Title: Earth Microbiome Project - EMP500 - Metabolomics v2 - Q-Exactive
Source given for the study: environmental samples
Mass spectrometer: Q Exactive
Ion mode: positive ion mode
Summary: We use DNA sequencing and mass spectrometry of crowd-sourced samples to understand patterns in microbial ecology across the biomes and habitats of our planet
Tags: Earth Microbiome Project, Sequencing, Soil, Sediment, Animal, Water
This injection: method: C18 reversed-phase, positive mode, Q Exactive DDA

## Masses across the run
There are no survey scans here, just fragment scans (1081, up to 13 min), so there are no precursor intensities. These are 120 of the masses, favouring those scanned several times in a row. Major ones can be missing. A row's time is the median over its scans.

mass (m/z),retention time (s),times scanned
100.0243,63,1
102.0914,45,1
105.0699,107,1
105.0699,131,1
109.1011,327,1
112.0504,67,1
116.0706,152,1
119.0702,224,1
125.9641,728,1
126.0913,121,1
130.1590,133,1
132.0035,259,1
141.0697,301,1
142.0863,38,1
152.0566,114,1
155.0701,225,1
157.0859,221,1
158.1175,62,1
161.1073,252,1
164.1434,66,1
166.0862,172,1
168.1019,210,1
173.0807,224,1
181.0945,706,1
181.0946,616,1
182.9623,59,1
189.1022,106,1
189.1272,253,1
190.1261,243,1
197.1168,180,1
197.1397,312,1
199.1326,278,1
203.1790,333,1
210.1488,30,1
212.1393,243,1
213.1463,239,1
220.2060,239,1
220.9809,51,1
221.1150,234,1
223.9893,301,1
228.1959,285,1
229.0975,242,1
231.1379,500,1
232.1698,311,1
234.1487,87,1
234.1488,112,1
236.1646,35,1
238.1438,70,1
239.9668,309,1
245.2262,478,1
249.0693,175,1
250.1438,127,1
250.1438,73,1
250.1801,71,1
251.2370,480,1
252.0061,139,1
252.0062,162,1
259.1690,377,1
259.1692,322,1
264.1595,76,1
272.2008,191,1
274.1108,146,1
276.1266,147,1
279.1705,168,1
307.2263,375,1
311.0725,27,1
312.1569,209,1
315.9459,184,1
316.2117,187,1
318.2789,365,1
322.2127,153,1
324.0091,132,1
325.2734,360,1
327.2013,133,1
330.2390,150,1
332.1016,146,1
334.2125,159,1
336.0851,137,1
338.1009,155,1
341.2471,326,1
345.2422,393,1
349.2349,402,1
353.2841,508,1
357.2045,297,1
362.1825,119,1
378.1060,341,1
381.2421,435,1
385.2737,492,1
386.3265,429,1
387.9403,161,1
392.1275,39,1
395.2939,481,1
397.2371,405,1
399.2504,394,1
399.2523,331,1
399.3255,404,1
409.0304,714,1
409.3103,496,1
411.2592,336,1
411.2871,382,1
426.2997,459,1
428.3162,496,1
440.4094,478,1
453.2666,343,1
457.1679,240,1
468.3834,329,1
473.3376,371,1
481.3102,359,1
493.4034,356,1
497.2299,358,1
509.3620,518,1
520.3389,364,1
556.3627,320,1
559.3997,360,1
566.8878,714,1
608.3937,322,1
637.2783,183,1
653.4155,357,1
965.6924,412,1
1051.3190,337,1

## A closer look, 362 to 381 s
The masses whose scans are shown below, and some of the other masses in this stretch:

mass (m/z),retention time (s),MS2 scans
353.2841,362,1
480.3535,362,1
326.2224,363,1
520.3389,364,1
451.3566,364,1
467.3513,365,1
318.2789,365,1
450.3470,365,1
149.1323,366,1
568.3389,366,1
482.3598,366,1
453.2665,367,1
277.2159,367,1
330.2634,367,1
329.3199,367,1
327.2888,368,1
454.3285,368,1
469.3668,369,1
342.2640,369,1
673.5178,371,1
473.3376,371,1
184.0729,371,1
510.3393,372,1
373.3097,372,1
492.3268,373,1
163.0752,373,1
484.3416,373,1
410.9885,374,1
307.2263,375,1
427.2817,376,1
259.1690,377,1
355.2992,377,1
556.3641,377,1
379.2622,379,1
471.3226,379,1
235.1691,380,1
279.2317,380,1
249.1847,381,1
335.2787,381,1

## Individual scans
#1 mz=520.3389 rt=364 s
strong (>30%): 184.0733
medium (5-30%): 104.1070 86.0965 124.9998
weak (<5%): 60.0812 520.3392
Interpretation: Level 3: LPC 18:2 | C26H50NO7P | [M+H]+. The chain is known only by its carbons and double bonds.
Annotated peaks:
  520.3392 C26H51NO7P+ precursor
  184.0733 C5H15NO4P+
  124.9998 C2H6O4P+
  104.1070 C5H14NO+
  86.0965 C5H12N+

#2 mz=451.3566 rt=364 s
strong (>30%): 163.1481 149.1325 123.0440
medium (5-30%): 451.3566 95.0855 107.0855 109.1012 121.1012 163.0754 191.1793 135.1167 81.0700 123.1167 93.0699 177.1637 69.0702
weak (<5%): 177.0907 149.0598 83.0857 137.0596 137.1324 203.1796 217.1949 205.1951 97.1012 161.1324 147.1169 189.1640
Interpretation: The ion is C31H47O2+.
Annotated peaks:
  451.3566 C31H47O2+ precursor
  191.1793 C14H23+
  177.1637 C13H21+
  177.0907 C11H13O2+
  163.1481 C12H19+
  163.0754 C10H11O2+
  149.1325 C11H17+
  149.0598 C9H9O2+
  135.1167 C10H15+
  123.1167 C9H15+
  123.0440 C7H7O2+
  121.1012 C9H13+
  109.1012 C8H13+
  107.0855 C8H11+
  95.0855 C7H11+
  93.0699 C7H9+
  81.0700 C6H9+
  69.0702 C5H9+
Structure candidates, most likely first:
  CC(C)=CCCC(C)=CCCC(C)=CCCC(C)=CCCC(C)(O)CCc1cccc(O)c1O as [M+H-H2O]+ (0.05)
  coscinoquinol, (rel)-, CC(=CCc1cc(O)ccc1O)CCCC(C)=CCC1C(C)=CCC2C(C)(C)CCCC12C as [M+H]+ (0.05)
  CC(=CCc1cc(O)ccc1O)CCCC(C)C(O)CC1C(C)=CCC2C(C)(C)CCCC12C as [M+H-H2O]+ (0.05)
  CC(C)=CCCC(C)=CCCC(C)=CCCC(C)=CCCC1(C)CCc2cc(O)ccc2O1 as [M+H]+ (0.04)
  other (0.81)

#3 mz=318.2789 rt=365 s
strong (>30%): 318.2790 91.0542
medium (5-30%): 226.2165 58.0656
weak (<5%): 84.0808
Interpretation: The ion is C21H36NO+. Likely class: Benzene and substituted derivatives.
Annotated peaks:
  318.2790 C21H36NO+ precursor
  226.2165 C14H28NO+
  91.0542 C7H7+
  84.0808 C5H10N+
  58.0656 C3H8N+

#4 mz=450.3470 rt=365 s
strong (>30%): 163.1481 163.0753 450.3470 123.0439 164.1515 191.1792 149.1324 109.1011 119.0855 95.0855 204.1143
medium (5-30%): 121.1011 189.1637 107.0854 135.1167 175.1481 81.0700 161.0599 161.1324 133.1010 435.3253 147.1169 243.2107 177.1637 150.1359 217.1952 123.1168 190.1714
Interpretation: By mass alone: 163.1481 C12H19+, 161.1324 C12H17+, 149.1324 C11H17+, 147.1169 C11H15+, 135.1167 C10H15+, 133.1010 C10H13+, 123.1168 C9H15+, 123.0439 C7H7O2+, 121.1011 C9H13+, 119.0855 C9H11+, 109.1011 C8H13+, 107.0854 C8H11+, 95.0855 C7H11+, 81.0700 C6H9+. No confident formula. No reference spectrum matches.

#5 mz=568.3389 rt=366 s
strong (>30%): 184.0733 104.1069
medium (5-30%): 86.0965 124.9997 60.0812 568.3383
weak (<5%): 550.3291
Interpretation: [M+H]+ of LPC 22:6, C30H50NO7P (rule-based lipid annotation).
Annotated peaks:
  568.3383 C30H51NO7P+ precursor
  184.0733 C5H15NO4P+
  124.9997 C2H6O4P+
  104.1069 C5H14NO+
  86.0965 C5H12N+
  60.0812 C3H10N+

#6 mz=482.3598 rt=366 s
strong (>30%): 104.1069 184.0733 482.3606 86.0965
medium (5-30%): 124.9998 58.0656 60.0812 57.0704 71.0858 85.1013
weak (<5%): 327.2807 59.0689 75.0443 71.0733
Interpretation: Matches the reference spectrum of LPC O-16:0: C24H52NO6P, ion [M+H]+. Branching and the place of the chain on the backbone are not determined.
Annotated peaks:
  482.3606 C24H53NO6P+ precursor
  184.0733 C5H15NO4P+
  124.9998 C2H6O4P+
  104.1069 C5H14NO+
  86.0965 C5H12N+
  85.1013 C6H13+
  75.0443 C3H7O2+
  71.0858 C5H11+
  60.0812 C3H10N+
  57.0704 C4H9+

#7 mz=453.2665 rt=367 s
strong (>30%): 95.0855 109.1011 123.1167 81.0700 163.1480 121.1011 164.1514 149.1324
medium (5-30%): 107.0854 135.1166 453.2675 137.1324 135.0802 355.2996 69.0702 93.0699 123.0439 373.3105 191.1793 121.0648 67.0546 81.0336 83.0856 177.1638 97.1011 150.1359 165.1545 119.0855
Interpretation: Best ion formula, uncertain: C25H41O5S+.
Annotated peaks:
  453.2675 C25H41O5S+ precursor
  373.3105 C25H41O2+
  355.2996 C25H39O+
  191.1793 C14H23+
  177.1638 C13H21+
  163.1480 C12H19+
  149.1324 C11H17+
  137.1324 C10H17+
  135.1166 C10H15+
  135.0802 C9H11O+
  123.1167 C9H15+
  123.0439 C7H7O2+
  121.1011 C9H13+
  121.0648 C8H9O+
  119.0855 C9H11+
  109.1011 C8H13+
  107.0854 C8H11+
  97.1011 C7H13+
  95.0855 C7H11+
  93.0699 C7H9+
  83.0856 C6H11+
  81.0700 C6H9+
  81.0336 C5H5O+
  69.0702 C5H9+
  67.0546 C5H7+
Structure candidates for C25H40O5S [M+H]+, most likely first:
  halisulfate-7, CC1CCC2C(=CCCC2(C)C)C1(C)CCC(CCCc1ccoc1)COS(=O)(=O)O (0.10)
  CC(=CCCC(CCCc1ccoc1)COS(=O)(=O)O)CCC1(C)C(C)=CCCC1C (0.05)
  CC1=CCC2C(C)(C)CCCC2(C)C1CC(OS(=O)(=O)O)C(C)CCCc1ccoc1 (0.04)
  C=C1CCCC2C1(C)CCC(C)C2(C)CCC(CCCc1ccoc1)COS(=O)(=O)O (0.03)
  other (0.78)

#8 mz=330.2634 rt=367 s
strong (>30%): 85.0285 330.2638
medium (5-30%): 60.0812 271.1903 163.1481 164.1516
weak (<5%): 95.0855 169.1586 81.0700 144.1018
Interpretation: [M+H]+ of CAR 11:0, C18H35NO4 (rule-based lipid annotation).
Annotated peaks:
  330.2638 C18H36NO4+ precursor
  271.1903 C15H27O4+
  169.1586 C11H21O+
  163.1481 C12H19+
  95.0855 C7H11+
  85.0285 C4H5O2+
  60.0812 C3H10N+

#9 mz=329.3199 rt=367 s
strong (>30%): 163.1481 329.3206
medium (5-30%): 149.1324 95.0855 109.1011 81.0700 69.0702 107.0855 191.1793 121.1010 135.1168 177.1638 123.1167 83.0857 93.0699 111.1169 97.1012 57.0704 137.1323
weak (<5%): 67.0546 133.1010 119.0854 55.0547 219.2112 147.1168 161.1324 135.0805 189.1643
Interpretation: The ion is C24H41+.
Annotated peaks:
  329.3206 C24H41+ precursor
  191.1793 C14H23+
  177.1638 C13H21+
  163.1481 C12H19+
  149.1324 C11H17+
  137.1323 C10H17+
  135.1168 C10H15+
  133.1010 C10H13+
  123.1167 C9H15+
  121.1010 C9H13+
  111.1169 C8H15+
  109.1011 C8H13+
  107.0855 C8H11+
  97.1012 C7H13+
  95.0855 C7H11+
  93.0699 C7H9+
  83.0857 C6H11+
  81.0700 C6H9+
  69.0702 C5H9+
  67.0546 C5H7+
  57.0704 C4H9+

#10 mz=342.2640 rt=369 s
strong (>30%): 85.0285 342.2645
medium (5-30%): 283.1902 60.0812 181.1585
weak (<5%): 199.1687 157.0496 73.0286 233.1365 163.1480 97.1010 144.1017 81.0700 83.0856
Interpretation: Lipid: CAR 12:1 (C19H35NO4, [M+H]+). Double-bond position and branching are not determined.
Annotated peaks:
  342.2645 C19H36NO4+ precursor
  283.1902 C16H27O4+
  199.1687 C12H23O2+
  181.1585 C12H21O+
  85.0285 C4H5O2+
  60.0812 C3H10N+

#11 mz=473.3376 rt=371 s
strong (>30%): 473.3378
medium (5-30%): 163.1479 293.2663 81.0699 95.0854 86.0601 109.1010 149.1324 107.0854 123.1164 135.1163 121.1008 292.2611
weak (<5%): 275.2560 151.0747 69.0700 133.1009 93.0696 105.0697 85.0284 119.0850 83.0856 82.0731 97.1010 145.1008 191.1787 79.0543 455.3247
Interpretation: By mass alone: 163.1479 C12H19+, 149.1324 C11H17+, 145.1008 C11H13+, 135.1163 C10H15+, 133.1009 C10H13+, 123.1164 C9H15+, 121.1008 C9H13+, 119.0850 C9H11+, 109.1010 C8H13+, 107.0854 C8H11+, 105.0697 C8H9+, 97.1010 C7H13+, 95.0854 C7H11+, 93.0696 C7H9+, 86.0601 C4H8NO+, 85.0284 C4H5O2+, 83.0856 C6H11+, 81.0699 C6H9+, 79.0543 C6H7+, 69.0700 C5H9+. No confident formula. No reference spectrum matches.

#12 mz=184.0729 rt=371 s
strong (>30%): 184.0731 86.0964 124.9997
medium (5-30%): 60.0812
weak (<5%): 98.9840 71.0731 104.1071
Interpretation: The ion is C5H15NO4P+.
Annotated peaks:
  184.0731 C5H15NO4P+ precursor
  124.9997 C2H6O4P+
  98.9840 H4O4P+
  86.0964 C5H12N+
  60.0812 C3H10N+

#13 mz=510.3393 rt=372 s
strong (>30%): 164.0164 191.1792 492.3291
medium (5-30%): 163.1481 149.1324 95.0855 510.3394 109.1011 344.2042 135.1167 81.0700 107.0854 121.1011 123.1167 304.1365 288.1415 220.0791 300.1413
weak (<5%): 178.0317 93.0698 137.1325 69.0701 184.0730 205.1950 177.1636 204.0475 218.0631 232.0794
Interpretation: The ion is best explained as C32H48NO2S+.
Annotated peaks:
  510.3394 C32H48NO2S+ precursor
  492.3291 C32H46NOS+
  344.2042 C21H30NOS+
  304.1365 C17H22NO2S+
  300.1413 C18H22NOS+
  288.1415 C17H22NOS+
  220.0791 C12H14NOS+
  205.1950 C15H25+
  204.0475 C11H10NOS+
  191.1792 C14H23+
  178.0317 C9H8NOS+
  177.1636 C13H21+
  164.0164 C8H6NOS+
  163.1481 C12H19+
  149.1324 C11H17+
  137.1325 C10H17+
  135.1167 C10H15+
  123.1167 C9H15+
  121.1011 C9H13+
  109.1011 C8H13+
  107.0854 C8H11+
  95.0855 C7H11+
  93.0698 C7H9+
  81.0700 C6H9+
  69.0701 C5H9+

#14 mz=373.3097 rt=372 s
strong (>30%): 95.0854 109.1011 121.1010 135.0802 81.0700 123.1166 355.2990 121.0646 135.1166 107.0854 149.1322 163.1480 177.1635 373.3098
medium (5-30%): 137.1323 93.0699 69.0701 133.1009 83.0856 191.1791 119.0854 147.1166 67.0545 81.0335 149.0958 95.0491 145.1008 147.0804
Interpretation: The ion is C25H41O2+.
Annotated peaks:
  373.3098 C25H41O2+ precursor
  355.2990 C25H39O+
  191.1791 C14H23+
  177.1635 C13H21+
  163.1480 C12H19+
  149.1322 C11H17+
  149.0958 C10H13O+
  147.1166 C11H15+
  147.0804 C10H11O+
  145.1008 C11H13+
  137.1323 C10H17+
  135.1166 C10H15+
  135.0802 C9H11O+
  133.1009 C10H13+
  123.1166 C9H15+
  121.1010 C9H13+
  121.0646 C8H9O+
  119.0854 C9H11+
  109.1011 C8H13+
  107.0854 C8H11+
  95.0854 C7H11+
  95.0491 C6H7O+
  93.0699 C7H9+
  83.0856 C6H11+
  81.0700 C6H9+
  81.0335 C5H5O+
  69.0701 C5H9+
  67.0545 C5H7+

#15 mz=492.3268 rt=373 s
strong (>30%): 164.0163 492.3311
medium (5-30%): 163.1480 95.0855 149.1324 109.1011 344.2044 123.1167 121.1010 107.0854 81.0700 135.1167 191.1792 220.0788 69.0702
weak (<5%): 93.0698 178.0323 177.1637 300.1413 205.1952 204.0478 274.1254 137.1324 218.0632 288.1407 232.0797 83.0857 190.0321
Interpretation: By mass alone: 163.1480 C12H19+, 149.1324 C11H17+, 135.1167 C10H15+, 123.1167 C9H15+, 121.1010 C9H13+, 109.1011 C8H13+, 107.0854 C8H11+, 95.0855 C7H11+, 81.0700 C6H9+, 69.0702 C5H9+. No confident formula. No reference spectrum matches.

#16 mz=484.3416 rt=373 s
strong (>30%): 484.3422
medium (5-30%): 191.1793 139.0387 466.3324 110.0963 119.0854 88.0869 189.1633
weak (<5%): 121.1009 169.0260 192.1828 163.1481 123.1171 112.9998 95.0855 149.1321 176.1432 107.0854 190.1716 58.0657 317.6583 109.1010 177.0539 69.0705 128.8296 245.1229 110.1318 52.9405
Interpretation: Best ion formula, uncertain: C30H46NO4+.
Annotated peaks:
  484.3422 C30H46NO4+ precursor
  466.3324 C30H44NO3+
  191.1793 C14H23+
  190.1716 C14H22+•
  189.1633 C14H21+
  177.0539 C10H9O3+
  176.1432 C12H18N+
  163.1481 C12H19+
  149.1321 C11H17+
  139.0387 C7H7O3+
  123.1171 C9H15+
  121.1009 C9H13+
  119.0854 C9H11+
  110.0963 C7H12N+
  109.1010 C8H13+
  107.0854 C8H11+
  95.0855 C7H11+
  69.0705 C5H9+
  58.0657 C3H8N+

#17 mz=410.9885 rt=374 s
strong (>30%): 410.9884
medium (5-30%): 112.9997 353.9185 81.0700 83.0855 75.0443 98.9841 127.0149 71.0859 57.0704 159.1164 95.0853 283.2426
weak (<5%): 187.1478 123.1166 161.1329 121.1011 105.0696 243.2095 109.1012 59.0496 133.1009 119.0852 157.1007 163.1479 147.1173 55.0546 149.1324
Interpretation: By mass alone: 163.1479 C12H19+, 161.1329 C12H17+, 159.1164 C12H15+, 157.1007 C12H13+, 149.1324 C11H17+, 147.1173 C11H15+, 133.1009 C10H13+, 123.1166 C9H15+, 121.1011 C9H13+, 119.0852 C9H11+, 109.1012 C8H13+, 105.0696 C8H9+, 95.0853 C7H11+, 83.0855 C6H11+, 81.0700 C6H9+, 75.0443 C3H7O2+, 71.0859 C5H11+, 59.0496 C3H7O+, 57.0704 C4H9+, 55.0546 C4H7+. No confident formula. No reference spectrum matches.

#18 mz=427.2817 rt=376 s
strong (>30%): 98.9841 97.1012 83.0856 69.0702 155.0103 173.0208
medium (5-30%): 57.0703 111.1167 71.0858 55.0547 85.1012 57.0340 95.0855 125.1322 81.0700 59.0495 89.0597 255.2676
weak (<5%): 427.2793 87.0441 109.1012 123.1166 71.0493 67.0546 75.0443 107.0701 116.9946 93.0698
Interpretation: Best ion formula, uncertain: C25H40NaO4+. This ion alone may not settle the call.
Annotated peaks:
  427.2793 C25H40NaO4+ precursor
  255.2676 C17H35O+
  173.0208 C8H6NaO3+
  125.1322 C9H17+
  111.1167 C8H15+
  109.1012 C8H13+
  97.1012 C7H13+
  95.0855 C7H11+
  87.0441 C4H7O2+
  85.1012 C6H13+
  83.0856 C6H11+
  81.0700 C6H9+
  71.0858 C5H11+
  69.0702 C5H9+
  59.0495 C3H7O+
  57.0703 C4H9+
  57.0340 C3H5O+
  55.0547 C4H7+

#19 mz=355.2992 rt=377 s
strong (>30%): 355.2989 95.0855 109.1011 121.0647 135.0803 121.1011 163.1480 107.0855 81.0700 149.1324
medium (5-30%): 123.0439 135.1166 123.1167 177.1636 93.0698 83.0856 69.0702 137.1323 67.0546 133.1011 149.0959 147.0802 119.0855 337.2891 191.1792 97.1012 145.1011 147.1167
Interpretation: The ion is C25H39O+.
Annotated peaks:
  355.2989 C25H39O+ precursor
  337.2891 C25H37+
  191.1792 C14H23+
  177.1636 C13H21+
  163.1480 C12H19+
  149.1324 C11H17+
  149.0959 C10H13O+
  147.1167 C11H15+
  147.0802 C10H11O+
  145.1011 C11H13+
  137.1323 C10H17+
  135.1166 C10H15+
  135.0803 C9H11O+
  133.1011 C10H13+
  123.1167 C9H15+
  121.1011 C9H13+
  121.0647 C8H9O+
  119.0855 C9H11+
  109.1011 C8H13+
  107.0855 C8H11+
  97.1012 C7H13+
  95.0855 C7H11+
  93.0698 C7H9+
  83.0856 C6H11+
  81.0700 C6H9+
  69.0702 C5H9+
  67.0546 C5H7+

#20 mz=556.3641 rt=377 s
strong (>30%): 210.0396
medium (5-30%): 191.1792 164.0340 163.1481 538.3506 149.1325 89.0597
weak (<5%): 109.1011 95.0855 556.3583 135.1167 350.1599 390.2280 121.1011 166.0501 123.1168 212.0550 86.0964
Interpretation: Ranked ion formulas (unconfirmed): C33H50NO6+, score 0.84; C28H55NNaO6S+, score 0.16. Assuming C33H50NO6+: peaks explained: 538.3506 C33H48NO5+, 210.0396 C9H8NO5+, 191.1792 C14H23+, 164.0340 C8H6NO3+, 163.1481 C12H19+, 149.1325 C11H17+, 109.1011 C8H13+, 95.0855 C7H11+. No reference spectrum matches.

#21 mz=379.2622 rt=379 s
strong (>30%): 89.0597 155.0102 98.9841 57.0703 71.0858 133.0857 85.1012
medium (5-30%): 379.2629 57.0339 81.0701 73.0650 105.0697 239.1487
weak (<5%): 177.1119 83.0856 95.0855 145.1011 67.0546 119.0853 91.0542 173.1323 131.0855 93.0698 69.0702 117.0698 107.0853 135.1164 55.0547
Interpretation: By mass alone: 133.0857 C6H13O3+, 105.0697 C8H9+, 89.0597 C4H9O2+, 85.1012 C6H13+, 81.0701 C6H9+, 73.0650 C4H9O+, 71.0858 C5H11+, 57.0703 C4H9+, 57.0339 C3H5O+. No confident formula. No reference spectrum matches.

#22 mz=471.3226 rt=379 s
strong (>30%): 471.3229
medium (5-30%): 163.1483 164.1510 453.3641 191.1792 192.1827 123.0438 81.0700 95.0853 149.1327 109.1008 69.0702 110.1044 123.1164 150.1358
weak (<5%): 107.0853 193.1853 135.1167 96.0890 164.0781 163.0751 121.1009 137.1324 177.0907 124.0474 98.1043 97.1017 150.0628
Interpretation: By mass alone: 163.1483 C12H19+, 149.1327 C11H17+, 137.1324 C10H17+, 135.1167 C10H15+, 123.1164 C9H15+, 123.0438 C7H7O2+, 121.1009 C9H13+, 109.1008 C8H13+, 107.0853 C8H11+, 97.1017 C7H13+, 95.0853 C7H11+, 81.0700 C6H9+, 69.0702 C5H9+. No confident formula. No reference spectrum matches.

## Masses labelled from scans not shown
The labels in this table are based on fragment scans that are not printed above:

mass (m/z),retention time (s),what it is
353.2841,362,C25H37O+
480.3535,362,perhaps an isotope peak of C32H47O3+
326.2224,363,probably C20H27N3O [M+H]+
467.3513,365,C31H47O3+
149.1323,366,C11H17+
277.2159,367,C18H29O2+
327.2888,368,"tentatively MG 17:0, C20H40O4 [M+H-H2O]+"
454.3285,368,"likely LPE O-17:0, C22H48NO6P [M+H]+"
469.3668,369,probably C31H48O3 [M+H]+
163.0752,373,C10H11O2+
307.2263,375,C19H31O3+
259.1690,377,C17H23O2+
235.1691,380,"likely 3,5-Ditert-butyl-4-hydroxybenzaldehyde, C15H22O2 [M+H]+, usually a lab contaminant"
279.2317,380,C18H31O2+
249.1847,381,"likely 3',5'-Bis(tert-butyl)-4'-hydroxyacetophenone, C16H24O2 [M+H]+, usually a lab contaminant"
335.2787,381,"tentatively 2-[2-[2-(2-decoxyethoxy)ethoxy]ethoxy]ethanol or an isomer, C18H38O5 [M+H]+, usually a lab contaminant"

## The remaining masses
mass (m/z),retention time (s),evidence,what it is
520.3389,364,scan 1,"LPC 18:2, C26H50NO7P [M+H]+"
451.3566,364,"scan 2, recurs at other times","C31H47O2+ (perhaps background, or a peak's tail)"
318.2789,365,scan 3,C21H36NO+
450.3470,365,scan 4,unknown
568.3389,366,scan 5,"LPC 22:6, C30H50NO7P [M+H]+"
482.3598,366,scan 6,"putatively LPC O-16:0, C24H52NO6P [M+H]+"
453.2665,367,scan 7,tentatively C25H41O5S+
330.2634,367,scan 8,"CAR 11:0, C18H35NO4 [M+H]+"
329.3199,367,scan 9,C24H41+
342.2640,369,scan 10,"CAR 12:1, C19H35NO4 [M+H]+"
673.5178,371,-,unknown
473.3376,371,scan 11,unknown
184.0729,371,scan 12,C5H15NO4P+
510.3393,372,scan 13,C32H48NO2S+
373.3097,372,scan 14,C25H41O2+
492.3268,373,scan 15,unknown
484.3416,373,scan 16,tentatively C30H46NO4+
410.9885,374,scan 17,unknown
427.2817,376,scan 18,tentatively C25H40NaO4+
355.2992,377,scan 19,C25H39O+
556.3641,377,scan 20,unknown
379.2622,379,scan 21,unknown
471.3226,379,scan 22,unknown